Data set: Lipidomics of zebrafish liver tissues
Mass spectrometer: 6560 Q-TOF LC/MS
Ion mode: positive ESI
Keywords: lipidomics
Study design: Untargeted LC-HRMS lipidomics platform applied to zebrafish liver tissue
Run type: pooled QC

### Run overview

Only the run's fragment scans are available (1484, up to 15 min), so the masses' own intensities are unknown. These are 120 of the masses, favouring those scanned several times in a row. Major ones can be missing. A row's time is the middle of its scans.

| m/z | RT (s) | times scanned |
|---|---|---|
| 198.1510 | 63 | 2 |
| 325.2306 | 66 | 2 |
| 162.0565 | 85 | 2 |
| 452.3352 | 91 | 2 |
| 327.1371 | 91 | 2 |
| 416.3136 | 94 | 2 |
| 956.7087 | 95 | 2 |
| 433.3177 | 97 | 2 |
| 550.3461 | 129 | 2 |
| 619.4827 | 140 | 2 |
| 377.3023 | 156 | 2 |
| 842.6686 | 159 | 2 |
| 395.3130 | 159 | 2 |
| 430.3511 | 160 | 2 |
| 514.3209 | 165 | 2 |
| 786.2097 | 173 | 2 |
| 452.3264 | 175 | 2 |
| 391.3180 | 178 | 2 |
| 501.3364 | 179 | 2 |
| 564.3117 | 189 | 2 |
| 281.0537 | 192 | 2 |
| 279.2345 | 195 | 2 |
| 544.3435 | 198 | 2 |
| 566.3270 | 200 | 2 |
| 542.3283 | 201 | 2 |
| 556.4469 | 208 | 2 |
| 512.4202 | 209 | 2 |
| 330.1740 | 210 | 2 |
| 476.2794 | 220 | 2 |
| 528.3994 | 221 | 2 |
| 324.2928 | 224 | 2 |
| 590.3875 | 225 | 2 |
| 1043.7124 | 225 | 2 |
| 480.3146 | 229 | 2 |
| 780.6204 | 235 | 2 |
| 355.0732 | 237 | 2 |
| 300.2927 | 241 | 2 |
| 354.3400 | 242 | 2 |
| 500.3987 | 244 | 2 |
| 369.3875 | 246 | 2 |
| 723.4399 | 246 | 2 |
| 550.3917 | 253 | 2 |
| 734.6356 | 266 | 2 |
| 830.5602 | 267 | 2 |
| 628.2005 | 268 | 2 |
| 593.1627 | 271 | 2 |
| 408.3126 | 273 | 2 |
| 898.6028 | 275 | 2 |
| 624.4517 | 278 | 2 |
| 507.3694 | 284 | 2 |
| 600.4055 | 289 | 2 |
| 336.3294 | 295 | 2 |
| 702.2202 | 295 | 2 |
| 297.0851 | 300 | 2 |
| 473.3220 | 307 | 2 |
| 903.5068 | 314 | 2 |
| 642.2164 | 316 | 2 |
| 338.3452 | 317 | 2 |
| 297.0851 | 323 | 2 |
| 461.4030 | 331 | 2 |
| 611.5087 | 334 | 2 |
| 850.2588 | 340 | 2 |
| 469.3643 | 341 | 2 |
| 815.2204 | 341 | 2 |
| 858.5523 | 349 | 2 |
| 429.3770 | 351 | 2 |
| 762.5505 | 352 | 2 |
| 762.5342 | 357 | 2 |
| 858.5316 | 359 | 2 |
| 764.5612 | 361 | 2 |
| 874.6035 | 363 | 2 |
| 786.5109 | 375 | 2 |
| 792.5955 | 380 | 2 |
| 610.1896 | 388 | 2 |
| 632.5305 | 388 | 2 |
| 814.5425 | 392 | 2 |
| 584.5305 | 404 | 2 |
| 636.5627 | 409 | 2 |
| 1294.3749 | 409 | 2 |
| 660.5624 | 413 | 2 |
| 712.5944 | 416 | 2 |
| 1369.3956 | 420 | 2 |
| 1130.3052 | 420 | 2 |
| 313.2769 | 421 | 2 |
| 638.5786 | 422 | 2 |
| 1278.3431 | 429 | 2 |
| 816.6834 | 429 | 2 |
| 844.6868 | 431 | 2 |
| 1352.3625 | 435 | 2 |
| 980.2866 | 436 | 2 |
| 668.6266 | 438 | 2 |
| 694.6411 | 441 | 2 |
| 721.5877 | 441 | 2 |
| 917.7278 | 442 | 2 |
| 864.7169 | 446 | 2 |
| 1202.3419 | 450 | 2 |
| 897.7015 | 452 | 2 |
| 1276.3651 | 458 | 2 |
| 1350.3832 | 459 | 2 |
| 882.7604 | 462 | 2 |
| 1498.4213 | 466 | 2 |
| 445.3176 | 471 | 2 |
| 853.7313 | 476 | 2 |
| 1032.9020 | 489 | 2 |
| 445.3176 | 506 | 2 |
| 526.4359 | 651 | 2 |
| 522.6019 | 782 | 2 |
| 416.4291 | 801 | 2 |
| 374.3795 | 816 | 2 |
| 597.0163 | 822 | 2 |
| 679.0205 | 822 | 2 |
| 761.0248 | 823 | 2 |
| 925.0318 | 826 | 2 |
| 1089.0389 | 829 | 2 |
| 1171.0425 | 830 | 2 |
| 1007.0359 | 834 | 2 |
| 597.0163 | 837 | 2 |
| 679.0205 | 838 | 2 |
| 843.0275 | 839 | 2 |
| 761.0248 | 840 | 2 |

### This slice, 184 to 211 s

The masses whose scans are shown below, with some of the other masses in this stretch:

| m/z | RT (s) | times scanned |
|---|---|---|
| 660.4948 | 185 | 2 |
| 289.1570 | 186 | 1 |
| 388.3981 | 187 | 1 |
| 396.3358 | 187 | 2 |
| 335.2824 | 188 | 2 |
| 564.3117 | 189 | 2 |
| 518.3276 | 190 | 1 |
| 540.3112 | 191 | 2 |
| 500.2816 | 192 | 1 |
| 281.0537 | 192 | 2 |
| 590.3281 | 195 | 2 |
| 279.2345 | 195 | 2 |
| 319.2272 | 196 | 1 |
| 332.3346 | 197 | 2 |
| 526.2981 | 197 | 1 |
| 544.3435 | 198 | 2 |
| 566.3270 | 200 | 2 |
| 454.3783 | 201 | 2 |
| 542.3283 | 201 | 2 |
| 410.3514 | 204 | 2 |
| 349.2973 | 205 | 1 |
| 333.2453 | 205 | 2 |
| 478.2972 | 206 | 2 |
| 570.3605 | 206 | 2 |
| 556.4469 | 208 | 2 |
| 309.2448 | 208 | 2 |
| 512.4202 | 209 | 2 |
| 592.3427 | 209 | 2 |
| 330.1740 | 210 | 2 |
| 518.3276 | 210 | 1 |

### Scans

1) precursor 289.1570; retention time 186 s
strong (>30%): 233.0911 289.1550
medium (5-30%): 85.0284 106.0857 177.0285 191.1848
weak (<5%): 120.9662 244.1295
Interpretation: Likely formula C12H27O4P ([M+Na]+, ion C12H27NaO4P+).
Chance of each structure for C12H27O4P [M+Na]+: Triisobutyl phosphate, CC(C)COP(=O)(OCC(C)C)OCC(C)C, p=27%; Tributyl phosphate, CCCCOP(=O)(OCCCC)OCCCC, p=6%; something else, p=67%
Fragment ions: 289.1550 C12H27NaO4P+ precursor; 233.0911 C8H19NaO4P+; 177.0285 C4H11NaO4P+

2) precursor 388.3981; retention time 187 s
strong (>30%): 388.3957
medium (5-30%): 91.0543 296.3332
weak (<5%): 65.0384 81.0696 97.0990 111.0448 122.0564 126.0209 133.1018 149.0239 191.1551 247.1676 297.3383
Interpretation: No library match. Formula: undetermined. Low-mass fragments fit 91.0543 C7H7+, 81.0696 C6H9+. Possible markers: 91.0543 (benzyl or tropylium).

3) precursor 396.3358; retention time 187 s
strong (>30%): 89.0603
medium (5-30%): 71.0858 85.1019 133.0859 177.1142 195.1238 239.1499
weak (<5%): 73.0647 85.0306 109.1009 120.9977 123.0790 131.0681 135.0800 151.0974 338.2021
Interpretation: Likely formula C20H42O6 ([M+NH4]+, ion C20H46NO6+).
Chance of each structure for C20H42O6 [M+NH4]+: 2-[2-[2-[2-(2-decoxyethoxy)ethoxy]ethoxy]ethoxy]ethanol, CCCCCCCCCCOCCOCCOCCOCCOCCO, p=52%; CCCCC(C)CCCCOCCOCCOCCOCCOCCO, p=6%; CCCCCCC(C)CCOCCOCCOCCOCCOCCO, p=5%; CC(C)CCCCCCCOCCOCCOCCOCCOCCO, p=4%; CCCCCC(C)CCCOCCOCCOCCOCCOCCO, p=4%; something else, p=29%
Fragment ions: 135.0800 C9H11O+; 133.0859 C6H13O3+; 89.0603 C4H9O2+; 85.1019 C6H13+; 71.0858 C5H11+

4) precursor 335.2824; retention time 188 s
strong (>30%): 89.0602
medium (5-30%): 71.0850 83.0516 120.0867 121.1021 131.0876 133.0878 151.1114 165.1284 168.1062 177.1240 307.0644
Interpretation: Likely formula C18H38O5 ([M+H]+, ion C18H39O5+).
Chance of each structure for C18H38O5 [M+H]+: 2-[2-[2-(2-decoxyethoxy)ethoxy]ethoxy]ethanol, CCCCCCCCCCOCCOCCOCCOCCO, p=29%; 1-[2-[2-[2-(2-pentoxyethoxy)ethoxy]ethoxy]ethoxy]pentane, CCCCCOCCOCCOCCOCCOCCCCC, p=4%; something else, p=67%
Fragment ions: 151.1114 C10H15O+; 71.0850 C5H11+

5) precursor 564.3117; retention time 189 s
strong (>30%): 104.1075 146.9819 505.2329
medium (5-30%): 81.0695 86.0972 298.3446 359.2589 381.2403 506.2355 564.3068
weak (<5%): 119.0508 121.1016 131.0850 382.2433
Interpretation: Probably LPC 20:5, C28H48NO7P, as [M+Na]+.
Fragment ions: 564.3068 C28H48NNaO7P+ precursor; 505.2329 C25H39NaO7P+; 359.2589 C26H33N+•; 146.9819 C2H5NaO4P+; 104.1075 C5H14NO+; 86.0972 C5H12N+; 81.0695 C6H9+

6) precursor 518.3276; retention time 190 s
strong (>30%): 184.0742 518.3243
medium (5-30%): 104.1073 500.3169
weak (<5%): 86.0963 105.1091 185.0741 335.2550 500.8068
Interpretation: lysophosphatidylcholine; LPC 18:3; C26H48NO7P; [M+H]+.
Fragment ions: 518.3243 C26H49NO7P+ precursor; 104.1073 C5H14NO+

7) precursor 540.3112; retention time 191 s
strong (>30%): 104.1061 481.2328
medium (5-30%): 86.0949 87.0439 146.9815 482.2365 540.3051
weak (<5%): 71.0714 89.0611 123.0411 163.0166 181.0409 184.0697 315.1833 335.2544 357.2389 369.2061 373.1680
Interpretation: Comes out with scan 6, and the two masses fit one molecule, C26H48NO7P, as [M+H]+ there and [M+Na]+ here. That would make the ion C26H48NNaO7P+.
Fragment ions: 540.3051 C26H48NNaO7P+ precursor; 481.2328 C23H39NaO7P+; 146.9815 C2H5NaO4P+; 123.0411 C5H8NaO2+; 104.1061 C5H14NO+; 87.0439 C4H7O2+

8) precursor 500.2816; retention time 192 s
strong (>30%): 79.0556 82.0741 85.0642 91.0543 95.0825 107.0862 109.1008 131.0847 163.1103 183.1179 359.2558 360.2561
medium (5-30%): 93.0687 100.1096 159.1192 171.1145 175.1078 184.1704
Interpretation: LPE 20:5, C25H42NO7P, [M+H]+; lysophosphatidylethanolamine by its class-specific fragments. Double-bond position and branching are not determined.
Fragment ions: 131.0847 C10H11+; 109.1008 C8H13+; 107.0862 C8H11+; 91.0543 C7H7+; 85.0642 C5H9O+

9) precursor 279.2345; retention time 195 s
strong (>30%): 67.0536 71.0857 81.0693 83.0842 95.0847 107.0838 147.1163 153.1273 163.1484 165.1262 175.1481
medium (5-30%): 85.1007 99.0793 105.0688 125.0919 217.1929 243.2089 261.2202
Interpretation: The ion is C18H31O2+.
Fragment ions: 261.2202 C18H29O+; 175.1481 C13H19+; 165.1262 C11H17O+; 163.1484 C12H19+; 153.1273 C10H17O+; 147.1163 C11H15+; 105.0688 C8H9+; 99.0793 C6H11O+; 95.0847 C7H11+; 85.1007 C6H13+; 81.0693 C6H9+; 71.0857 C5H11+; 67.0536 C5H7+

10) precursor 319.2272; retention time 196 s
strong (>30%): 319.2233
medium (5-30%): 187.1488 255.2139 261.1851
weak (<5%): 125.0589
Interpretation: Ion formula probably C18H32NaO3+. Another ion of the same compound would help confirm this.

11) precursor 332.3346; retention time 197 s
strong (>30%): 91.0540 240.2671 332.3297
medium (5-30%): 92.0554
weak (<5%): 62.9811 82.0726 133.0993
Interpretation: Benzyl-dimethyl-tetradecylammonium, CCCCCCCCCCCCCC[N+](C)(C)Cc1ccccc1 or a close isomer (C23H42N, [M]+). Class: Benzene and substituted derivatives.
Fragment ions: 332.3297 C23H42N+ precursor; 240.2671 C16H34N+; 91.0540 C7H7+

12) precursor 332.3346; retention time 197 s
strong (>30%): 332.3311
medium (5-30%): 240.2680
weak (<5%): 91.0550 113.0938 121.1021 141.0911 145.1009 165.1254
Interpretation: The ion is C23H42N+.
Fragment ions: 332.3311 C23H42N+ precursor; 240.2680 C16H34N+; 145.1009 C11H13+; 91.0550 C7H7+

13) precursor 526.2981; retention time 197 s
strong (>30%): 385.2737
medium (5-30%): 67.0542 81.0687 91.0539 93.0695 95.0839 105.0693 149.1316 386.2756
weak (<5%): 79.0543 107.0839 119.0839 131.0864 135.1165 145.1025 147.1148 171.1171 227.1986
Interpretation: Level 3: LPE 22:6 | C27H44NO7P | [M+H]+.
Fragment ions: 385.2737 C25H37O3+; 171.1171 C13H15+; 149.1316 C11H17+; 105.0693 C8H9+; 93.0695 C7H9+; 91.0539 C7H7+; 79.0543 C6H7+; 67.0542 C5H7+

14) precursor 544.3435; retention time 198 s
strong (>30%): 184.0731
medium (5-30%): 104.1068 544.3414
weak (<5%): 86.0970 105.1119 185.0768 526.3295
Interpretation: Level 3: LPC 20:4 | C28H50NO7P | [M+H]+.
Fragment ions: 544.3414 C28H51NO7P+ precursor; 526.3295 C28H49NO6P+; 184.0731 C5H15NO4P+; 104.1068 C5H14NO+; 86.0970 C5H12N+

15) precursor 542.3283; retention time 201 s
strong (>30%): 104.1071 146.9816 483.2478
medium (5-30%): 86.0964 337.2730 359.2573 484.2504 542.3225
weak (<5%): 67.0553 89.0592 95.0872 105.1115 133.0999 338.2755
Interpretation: Likely formula C26H50NO7P ([M+Na]+, ion C26H50NNaO7P+). Class: Glycerophospholipids.
Fragment ions: 542.3225 C26H50NNaO7P+ precursor; 483.2478 C23H41NaO7P+; 359.2573 C23H35O3+; 337.2730 C21H37O3+; 146.9816 C2H5NaO4P+; 104.1071 C5H14NO+; 86.0964 C5H12N+

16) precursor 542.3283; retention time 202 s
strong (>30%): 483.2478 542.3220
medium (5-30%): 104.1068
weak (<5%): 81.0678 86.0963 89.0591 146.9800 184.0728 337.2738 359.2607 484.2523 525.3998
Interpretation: Likely formula C26H50NO7P ([M+Na]+, ion C26H50NNaO7P+).
Fragment ions: 542.3220 C26H50NNaO7P+ precursor; 483.2478 C23H41NaO7P+; 337.2738 C21H37O3+; 104.1068 C5H14NO+; 86.0963 C5H12N+

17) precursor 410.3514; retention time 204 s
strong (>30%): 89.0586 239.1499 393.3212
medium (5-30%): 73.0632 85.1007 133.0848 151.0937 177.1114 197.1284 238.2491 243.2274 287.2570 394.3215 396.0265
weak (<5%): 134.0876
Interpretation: Tentatively 2-[2-[2-[2-(2-undecoxyethoxy)ethoxy]ethoxy]ethoxy]ethanol, CCCCCCCCCCCOCCOCCOCCOCCOCCO or a related isomer (C21H44O6, [M+NH4]+). This scan alone may not settle the call.
Fragment ions: 393.3212 C21H45O6+; 85.1007 C6H13+

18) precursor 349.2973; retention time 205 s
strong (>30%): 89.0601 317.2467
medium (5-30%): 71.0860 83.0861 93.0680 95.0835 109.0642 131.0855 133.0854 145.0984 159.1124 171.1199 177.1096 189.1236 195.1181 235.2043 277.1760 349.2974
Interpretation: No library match. Formula: undetermined. Low-mass fragments fit 133.0854 C6H13O3+, 131.0855 C10H11+, 109.0642 C7H9O+.

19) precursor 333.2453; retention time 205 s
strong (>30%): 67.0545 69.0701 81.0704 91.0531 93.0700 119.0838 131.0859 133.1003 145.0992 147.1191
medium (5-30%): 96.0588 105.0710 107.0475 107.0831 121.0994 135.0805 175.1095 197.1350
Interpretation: The ion is C21H33O3+.
Chance of each structure for C21H32O3 [M+H]+: 21-Hydroxypregnenolone, CC12CCC(O)CC1=CCC1C2CCC2(C)C(C(=O)CO)CCC12, p=10%; something else, p=90%
Fragment ions: 135.0805 C9H11O+; 133.1003 C10H13+; 131.0859 C10H11+; 93.0700 C7H9+; 91.0531 C7H7+; 81.0704 C6H9+; 69.0701 C5H9+; 67.0545 C5H7+

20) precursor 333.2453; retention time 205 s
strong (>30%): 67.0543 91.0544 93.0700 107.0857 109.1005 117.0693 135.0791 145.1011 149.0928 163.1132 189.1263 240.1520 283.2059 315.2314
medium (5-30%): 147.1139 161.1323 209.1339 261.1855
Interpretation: The ion is C21H33O3+.
Chance of each structure for C21H32O3 [M+H]+: 17alpha-hydroxypregnenolone, CC(=O)C1(O)CCC2C3CC=C4CC(O)CCC4(C)C3CCC21C, p=25%; Alfaxalone, CC(=O)C1CCC2C3CCC4CC(O)CCC4(C)C3C(=O)CC12C, p=12%; 5beta-dihydrodeoxycorticosterone, CC12CCC(=O)CC1CCC1C2CCC2(C)C(C(=O)CO)CCC12, p=10%; etienic acid methyl ester, COC(=O)C1CCC2C3CC=C4CC(O)CCC4(C)C3CCC12C, p=4%; something else, p=49%
Fragment ions: 315.2314 C21H31O2+; 283.2059 C20H27O+; 189.1263 C13H17O+; 161.1323 C12H17+; 145.1011 C11H13+; 135.0791 C9H11O+; 117.0693 C9H9+; 109.1005 C8H13+; 107.0857 C8H11+; 93.0700 C7H9+; 91.0544 C7H7+; 67.0543 C5H7+

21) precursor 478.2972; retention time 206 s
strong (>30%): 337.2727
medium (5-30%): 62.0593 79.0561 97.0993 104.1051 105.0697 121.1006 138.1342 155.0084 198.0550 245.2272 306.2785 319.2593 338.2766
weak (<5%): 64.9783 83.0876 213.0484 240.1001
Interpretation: Level 3: LPE 18:2 | C23H44NO7P | [M+H]+.
Fragment ions: 337.2727 C21H37O3+; 306.2785 C20H36NO+; 198.0550 C12H8NO2+; 121.1006 C9H13+; 105.0697 C8H9+; 62.0593 C2H8NO+

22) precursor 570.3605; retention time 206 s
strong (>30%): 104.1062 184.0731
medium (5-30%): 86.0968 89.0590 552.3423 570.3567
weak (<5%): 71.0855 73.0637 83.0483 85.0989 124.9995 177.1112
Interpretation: Lipid: LPC 22:5 (C30H52NO7P, [M+H]+).
Fragment ions: 570.3567 C30H53NO7P+ precursor; 552.3423 C30H51NO6P+; 184.0731 C5H15NO4P+; 104.1062 C5H14NO+; 86.0968 C5H12N+

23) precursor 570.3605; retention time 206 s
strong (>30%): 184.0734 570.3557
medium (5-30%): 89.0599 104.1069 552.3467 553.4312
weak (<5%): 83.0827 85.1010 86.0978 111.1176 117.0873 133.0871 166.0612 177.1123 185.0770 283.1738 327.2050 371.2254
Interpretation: LPC 22:5, C30H52NO7P, [M+H]+; lysophosphatidylcholine by its class-specific fragments. The chain is known only by its carbons and double bonds.
Fragment ions: 570.3557 C30H53NO7P+ precursor; 184.0734 C5H15NO4P+; 104.1069 C5H14NO+

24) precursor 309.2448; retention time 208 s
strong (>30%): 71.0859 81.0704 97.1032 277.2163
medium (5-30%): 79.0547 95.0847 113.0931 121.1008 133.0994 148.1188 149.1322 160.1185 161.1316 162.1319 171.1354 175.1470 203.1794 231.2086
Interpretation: Ion formula probably C19H33O3+.
Fragment ions: 277.2163 C18H29O2+; 203.1794 C15H23+; 175.1470 C13H19+; 161.1316 C12H17+; 149.1322 C11H17+; 121.1008 C9H13+; 95.0847 C7H11+; 81.0704 C6H9+; 79.0547 C6H7+; 71.0859 C5H11+

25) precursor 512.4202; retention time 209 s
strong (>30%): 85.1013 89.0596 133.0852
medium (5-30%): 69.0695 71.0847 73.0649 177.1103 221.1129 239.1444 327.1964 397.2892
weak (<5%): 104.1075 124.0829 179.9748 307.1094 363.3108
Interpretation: Likely formula C26H54O8 ([M+NH4]+, ion C26H58NO8+).
Chance of each structure for C26H54O8 [M+NH4]+: CCCCCCCCCCOCC(C)OCC(C)OCCOCCOCCOCCOCCO (in silico), p=19%; Dodecylheptaglycol, CCCCCCCCCCCCOCCOCCOCCOCCOCCOCCOCCO, p=3%; something else, p=78%
Fragment ions: 133.0852 C6H13O3+; 89.0596 C4H9O2+; 85.1013 C6H13+; 73.0649 C4H9O+; 71.0847 C5H11+; 69.0695 C5H9+

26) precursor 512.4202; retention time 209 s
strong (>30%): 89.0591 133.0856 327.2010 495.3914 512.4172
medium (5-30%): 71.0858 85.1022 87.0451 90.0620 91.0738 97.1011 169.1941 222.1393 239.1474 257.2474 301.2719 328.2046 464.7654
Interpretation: The ion is C26H58NO8+.
Fragment ions: 512.4172 C26H58NO8+ precursor; 327.2010 C14H31O8+; 257.2474 C16H33O2+; 239.1474 C10H23O6+; 169.1941 C12H25+; 133.0856 C6H13O3+; 97.1011 C7H13+; 89.0591 C4H9O2+; 71.0858 C5H11+

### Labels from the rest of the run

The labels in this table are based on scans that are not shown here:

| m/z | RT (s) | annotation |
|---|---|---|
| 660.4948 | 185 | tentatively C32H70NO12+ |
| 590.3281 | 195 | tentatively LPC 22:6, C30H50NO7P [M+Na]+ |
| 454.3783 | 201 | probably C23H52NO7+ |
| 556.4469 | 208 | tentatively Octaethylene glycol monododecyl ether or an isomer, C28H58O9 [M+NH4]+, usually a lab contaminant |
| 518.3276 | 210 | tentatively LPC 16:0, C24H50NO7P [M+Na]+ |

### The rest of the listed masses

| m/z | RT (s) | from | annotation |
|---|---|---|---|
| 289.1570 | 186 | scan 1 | probably C12H27O4P [M+Na]+ |
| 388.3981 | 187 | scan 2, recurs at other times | no label (perhaps background, or a peak's tail) |
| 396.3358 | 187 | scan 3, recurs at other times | probably C20H42O6 [M+NH4]+ (perhaps background, or a peak's tail) |
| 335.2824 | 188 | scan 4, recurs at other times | probably C18H38O5 [M+H]+ (perhaps background, or a peak's tail) |
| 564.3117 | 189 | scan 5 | likely LPC 20:5, C28H48NO7P [M+Na]+ |
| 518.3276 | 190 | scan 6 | LPC 18:3, C26H48NO7P [M+H]+ |
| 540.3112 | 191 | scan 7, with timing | probably [M+Na]+ of the molecule that gives 518.3276 (LPC 18:3) |
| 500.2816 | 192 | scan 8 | LPE 20:5, C25H42NO7P [M+H]+ |
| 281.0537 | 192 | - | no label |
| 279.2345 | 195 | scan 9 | C18H31O2+ |
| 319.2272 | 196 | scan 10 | tentatively C18H32NaO3+ |
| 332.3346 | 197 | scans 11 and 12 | Benzyl-dimethyl-tetradecylammonium or an isomer, C23H42N [M]+, usually a lab contaminant |
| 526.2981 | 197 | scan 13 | LPE 22:6, C27H44NO7P [M+H]+ |
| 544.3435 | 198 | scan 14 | LPC 20:4, C28H50NO7P [M+H]+ |
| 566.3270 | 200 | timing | probably [M+Na]+ of the molecule that gives 544.3435 (LPC 20:4) |
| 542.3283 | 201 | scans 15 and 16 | probably C26H50NO7P [M+Na]+ |
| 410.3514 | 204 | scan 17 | tentatively 2-[2-[2-[2-(2-undecoxyethoxy)ethoxy]ethoxy]ethoxy]ethanol or an isomer, C21H44O6 [M+NH4]+, usually a lab contaminant |
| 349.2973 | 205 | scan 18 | no label |
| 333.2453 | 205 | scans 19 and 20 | C21H33O3+ |
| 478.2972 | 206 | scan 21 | LPE 18:2, C23H44NO7P [M+H]+ |
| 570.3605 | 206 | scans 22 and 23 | LPC 22:5, C30H52NO7P [M+H]+ |
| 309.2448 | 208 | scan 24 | tentatively C19H33O3+ |
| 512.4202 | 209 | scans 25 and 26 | probably C26H54O8 [M+NH4]+ |
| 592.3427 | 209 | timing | probably [M+Na]+ of the molecule that gives 570.3605 (LPC 22:5) |
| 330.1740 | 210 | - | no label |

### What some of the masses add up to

- At 190 s, 2 masses probably come from one molecule, LPC 18:3 (C26H48NO7P): 518.3276 [M+H]+ and 540.3112 [M+Na]+.
- At 198 s, 2 masses probably come from one molecule, LPC 20:4 (C28H50NO7P): 544.3435 [M+H]+ and 566.3270 [M+Na]+.
- At 206 s, 2 masses probably come from one molecule, LPC 22:5 (C30H52NO7P): 570.3605 [M+H]+ and 592.3427 [M+Na]+.